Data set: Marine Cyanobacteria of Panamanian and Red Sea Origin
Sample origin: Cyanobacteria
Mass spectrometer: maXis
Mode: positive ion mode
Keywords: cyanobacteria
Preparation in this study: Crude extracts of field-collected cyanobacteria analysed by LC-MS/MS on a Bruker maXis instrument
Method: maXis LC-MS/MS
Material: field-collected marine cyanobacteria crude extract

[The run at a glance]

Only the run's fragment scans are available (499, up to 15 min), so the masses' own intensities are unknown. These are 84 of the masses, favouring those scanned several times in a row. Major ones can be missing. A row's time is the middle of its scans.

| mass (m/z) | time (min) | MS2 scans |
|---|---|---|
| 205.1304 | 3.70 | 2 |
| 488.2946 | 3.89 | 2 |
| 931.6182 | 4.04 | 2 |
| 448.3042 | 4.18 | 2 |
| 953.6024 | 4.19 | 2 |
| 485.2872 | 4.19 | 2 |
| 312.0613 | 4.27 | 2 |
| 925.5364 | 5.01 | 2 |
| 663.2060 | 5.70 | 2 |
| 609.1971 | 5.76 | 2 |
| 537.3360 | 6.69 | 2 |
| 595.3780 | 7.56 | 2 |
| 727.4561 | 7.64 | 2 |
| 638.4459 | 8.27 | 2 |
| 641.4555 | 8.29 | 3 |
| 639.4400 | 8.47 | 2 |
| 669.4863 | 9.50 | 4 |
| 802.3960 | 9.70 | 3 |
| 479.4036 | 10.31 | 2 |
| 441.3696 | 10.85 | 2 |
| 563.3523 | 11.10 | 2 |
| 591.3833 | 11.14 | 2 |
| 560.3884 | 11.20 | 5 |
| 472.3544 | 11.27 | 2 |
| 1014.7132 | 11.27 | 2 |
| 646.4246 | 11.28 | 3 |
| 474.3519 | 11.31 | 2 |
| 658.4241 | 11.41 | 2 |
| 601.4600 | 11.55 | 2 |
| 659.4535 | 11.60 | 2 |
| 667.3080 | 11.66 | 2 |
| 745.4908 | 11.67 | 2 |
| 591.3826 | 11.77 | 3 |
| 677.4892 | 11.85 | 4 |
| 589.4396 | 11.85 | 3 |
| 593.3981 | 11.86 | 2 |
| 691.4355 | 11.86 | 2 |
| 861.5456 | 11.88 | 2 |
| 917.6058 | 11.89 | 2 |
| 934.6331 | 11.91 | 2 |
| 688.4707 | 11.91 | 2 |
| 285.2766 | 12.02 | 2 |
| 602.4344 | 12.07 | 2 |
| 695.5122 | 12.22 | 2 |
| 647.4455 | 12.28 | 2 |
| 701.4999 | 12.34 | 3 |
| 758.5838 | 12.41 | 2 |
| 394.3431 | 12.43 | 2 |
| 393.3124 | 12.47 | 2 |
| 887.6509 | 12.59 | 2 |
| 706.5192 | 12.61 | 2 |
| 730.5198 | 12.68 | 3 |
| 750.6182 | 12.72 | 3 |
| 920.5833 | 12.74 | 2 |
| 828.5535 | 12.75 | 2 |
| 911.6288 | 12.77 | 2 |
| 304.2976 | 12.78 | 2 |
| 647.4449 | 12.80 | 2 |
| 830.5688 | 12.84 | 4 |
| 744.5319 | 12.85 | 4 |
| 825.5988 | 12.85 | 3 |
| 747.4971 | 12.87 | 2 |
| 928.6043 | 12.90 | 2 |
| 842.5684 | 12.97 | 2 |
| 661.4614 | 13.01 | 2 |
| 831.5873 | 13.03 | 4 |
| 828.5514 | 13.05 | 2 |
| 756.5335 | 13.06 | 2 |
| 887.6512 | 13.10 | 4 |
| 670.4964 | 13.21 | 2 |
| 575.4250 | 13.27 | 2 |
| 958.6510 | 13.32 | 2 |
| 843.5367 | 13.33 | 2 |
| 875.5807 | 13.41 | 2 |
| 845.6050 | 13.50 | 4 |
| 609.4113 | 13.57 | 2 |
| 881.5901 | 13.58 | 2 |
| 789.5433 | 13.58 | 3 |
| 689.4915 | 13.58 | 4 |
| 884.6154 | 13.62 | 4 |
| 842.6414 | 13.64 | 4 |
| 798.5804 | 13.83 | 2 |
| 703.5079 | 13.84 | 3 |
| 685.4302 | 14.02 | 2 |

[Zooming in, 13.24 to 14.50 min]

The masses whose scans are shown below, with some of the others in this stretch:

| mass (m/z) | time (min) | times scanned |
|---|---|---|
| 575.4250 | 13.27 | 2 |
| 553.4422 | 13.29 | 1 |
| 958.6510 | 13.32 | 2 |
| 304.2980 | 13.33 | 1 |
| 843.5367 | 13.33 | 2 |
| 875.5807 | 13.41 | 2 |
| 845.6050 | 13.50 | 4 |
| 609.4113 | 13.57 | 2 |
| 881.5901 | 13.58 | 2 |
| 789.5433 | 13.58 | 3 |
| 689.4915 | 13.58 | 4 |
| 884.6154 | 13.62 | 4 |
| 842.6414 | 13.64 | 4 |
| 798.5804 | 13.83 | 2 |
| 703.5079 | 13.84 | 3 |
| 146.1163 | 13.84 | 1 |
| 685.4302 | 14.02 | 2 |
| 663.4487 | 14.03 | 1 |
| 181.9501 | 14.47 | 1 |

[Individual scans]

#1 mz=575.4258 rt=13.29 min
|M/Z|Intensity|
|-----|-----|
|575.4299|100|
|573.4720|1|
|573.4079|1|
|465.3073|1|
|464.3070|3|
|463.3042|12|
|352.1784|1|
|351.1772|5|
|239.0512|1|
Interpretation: Likely formula C33H60O6 ([M+Na]+, ion C33H60NaO6+). A better scan would help confirm this. Estimated probability 0.70.
Chance of each structure for C33H60O6 [M+Na]+: tris(2-ethylhexyl) cyclohexane-1,2,4-tricarboxylate, CCCCC(CC)COC(=O)C1CCC(C(=O)OCC(CC)CCCC)C(C(=O)OCC(CC)CCCC)C1 0.19; tris(2-ethylhexyl) cyclohexane-1,3,5-tricarboxylate, CCCCC(CC)COC(=O)C1CC(C(=O)OCC(CC)CCCC)CC(C(=O)OCC(CC)CCCC)C1 0.06; not listed 0.75

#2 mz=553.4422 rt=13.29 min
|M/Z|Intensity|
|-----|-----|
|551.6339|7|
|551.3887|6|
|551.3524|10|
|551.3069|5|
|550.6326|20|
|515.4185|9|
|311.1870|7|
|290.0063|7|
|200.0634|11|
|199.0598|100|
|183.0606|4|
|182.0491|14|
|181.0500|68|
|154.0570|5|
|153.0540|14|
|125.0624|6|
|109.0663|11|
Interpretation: Appears at about the same time as scan 1, and the two masses fit one molecule, C33H60O6, as [M+Na]+ there and [M+H]+ here. The ion is then C33H61O6+.
Chance of each structure for C33H60O6 [M+H]+: tris(2-ethylhexyl) cyclohexane-1,2,4-tricarboxylate, CCCCC(CC)COC(=O)C1CCC(C(=O)OCC(CC)CCCC)C(C(=O)OCC(CC)CCCC)C1 0.18; tris(2-ethylhexyl) cyclohexane-1,2,3-tricarboxylate, CCCCC(CC)COC(=O)C1CCCC(C(=O)OCC(CC)CCCC)C1C(=O)OCC(CC)CCCC 0.13; trioctyl cyclohexane-1,3,5-tricarboxylate, CCCCCCCCOC(=O)C1CC(C(=O)OCCCCCCCC)CC(C(=O)OCCCCCCCC)C1 0.06; tris(2-ethylhexyl) cyclohexane-1,3,5-tricarboxylate, CCCCC(CC)COC(=O)C1CC(C(=O)OCC(CC)CCCC)CC(C(=O)OCC(CC)CCCC)C1 0.04; tris(6-methylheptyl) cyclohexane-1,3,5-tricarboxylate, CC(C)CCCCCOC(=O)C1CC(C(=O)OCCCCCC(C)C)CC(C(=O)OCCCCCC(C)C)C1 0.03; not listed 0.56

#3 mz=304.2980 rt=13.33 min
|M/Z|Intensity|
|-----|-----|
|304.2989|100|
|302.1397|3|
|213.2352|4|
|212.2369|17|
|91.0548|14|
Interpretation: Assigned product ions: 212.2369 C14H30N+, 91.0548 C7H7+. [M]+ of C21H38N: Benzododecinium, CCCCCCCCCCCC[N+](C)(C)Cc1ccccc1, or an isomer much like it. Estimated probability 0.96.

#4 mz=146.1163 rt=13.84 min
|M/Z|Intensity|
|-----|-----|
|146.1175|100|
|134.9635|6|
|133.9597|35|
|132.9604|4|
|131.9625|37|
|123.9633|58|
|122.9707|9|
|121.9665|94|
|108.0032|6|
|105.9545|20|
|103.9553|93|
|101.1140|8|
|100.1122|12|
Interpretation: Likely inorganic or metal-containing ion. Estimated probability 0.80.

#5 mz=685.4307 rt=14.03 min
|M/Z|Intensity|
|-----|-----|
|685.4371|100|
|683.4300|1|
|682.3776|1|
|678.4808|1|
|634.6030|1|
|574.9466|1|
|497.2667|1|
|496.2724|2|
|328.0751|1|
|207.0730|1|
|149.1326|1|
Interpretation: Ion formula C42H63NaO4P+; adduct and structure open. Another ion of the same compound would help confirm this.

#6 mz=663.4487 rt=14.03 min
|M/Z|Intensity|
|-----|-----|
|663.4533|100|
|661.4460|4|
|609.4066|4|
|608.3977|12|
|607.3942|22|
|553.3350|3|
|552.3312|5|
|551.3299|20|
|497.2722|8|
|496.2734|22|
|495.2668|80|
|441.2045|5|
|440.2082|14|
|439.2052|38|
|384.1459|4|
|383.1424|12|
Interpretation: Likely Tris(2,4-di-tert-butylphenyl)phosphate, CC(C)(C)c1ccc(OP(=O)(Oc2ccc(C(C)(C)C)cc2C(C)(C)C)Oc2ccc(C(C)(C)C)cc2C(C)(C)C)c(C(C)(C)C)c1 (C42H63O4P, [M+H]+). Estimated probability 0.84.
Chance of each structure for C42H63O4P [M+H]+: Tris(2,4-di-tert-butylphenyl)phosphate, CC(C)(C)c1ccc(OP(=O)(Oc2ccc(C(C)(C)C)cc2C(C)(C)C)Oc2ccc(C(C)(C)C)cc2C(C)(C)C)c(C(C)(C)C)c1 0.84; not listed 0.16

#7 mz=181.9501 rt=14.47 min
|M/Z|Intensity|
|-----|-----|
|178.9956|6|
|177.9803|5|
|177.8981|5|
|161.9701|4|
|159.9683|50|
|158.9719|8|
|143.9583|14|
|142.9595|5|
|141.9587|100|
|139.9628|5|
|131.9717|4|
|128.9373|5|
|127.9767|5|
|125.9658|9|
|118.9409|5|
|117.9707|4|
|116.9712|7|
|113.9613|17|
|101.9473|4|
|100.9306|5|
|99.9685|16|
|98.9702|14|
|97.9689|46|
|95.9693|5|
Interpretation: Likely inorganic or metal-containing ion. Estimated probability 0.80.

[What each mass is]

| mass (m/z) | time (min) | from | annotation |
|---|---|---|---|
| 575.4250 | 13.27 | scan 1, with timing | probably [M+Na]+ of the molecule that gives 553.4422 (C33H60O6) |
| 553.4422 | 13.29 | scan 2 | probably C33H60O6 [M+H]+ |
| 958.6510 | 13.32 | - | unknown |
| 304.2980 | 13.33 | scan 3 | Benzododecinium or an isomer, C21H38N [M]+, usually a lab contaminant |
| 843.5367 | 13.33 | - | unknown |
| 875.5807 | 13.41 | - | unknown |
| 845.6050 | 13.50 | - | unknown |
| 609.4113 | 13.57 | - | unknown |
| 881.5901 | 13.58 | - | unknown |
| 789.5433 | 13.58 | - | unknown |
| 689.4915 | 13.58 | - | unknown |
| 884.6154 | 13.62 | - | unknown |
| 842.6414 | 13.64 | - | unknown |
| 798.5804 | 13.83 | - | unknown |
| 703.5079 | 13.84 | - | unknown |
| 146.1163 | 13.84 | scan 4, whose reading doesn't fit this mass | unknown |
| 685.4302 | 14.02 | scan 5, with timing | probably [M+Na]+ of the molecule that gives 663.4487 (likely Tris(2,4-di-tert-butylphenyl)phosphate), usually a lab contaminant |
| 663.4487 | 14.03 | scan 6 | likely Tris(2,4-di-tert-butylphenyl)phosphate, C42H63O4P [M+H]+, usually a lab contaminant |
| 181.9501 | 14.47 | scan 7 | probably an inorganic or metal-containing ion |

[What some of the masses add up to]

- At 13.29 min, 2 masses probably come from one molecule, C33H60O6: 553.4422 [M+H]+ and 575.4250 [M+Na]+.
- At 14.03 min, 2 masses probably come from one molecule, likely Tris(2,4-di-tert-butylphenyl)phosphate (C42H63O4P), usually a lab contaminant: 663.4487 [M+H]+ and 685.4302 [M+Na]+.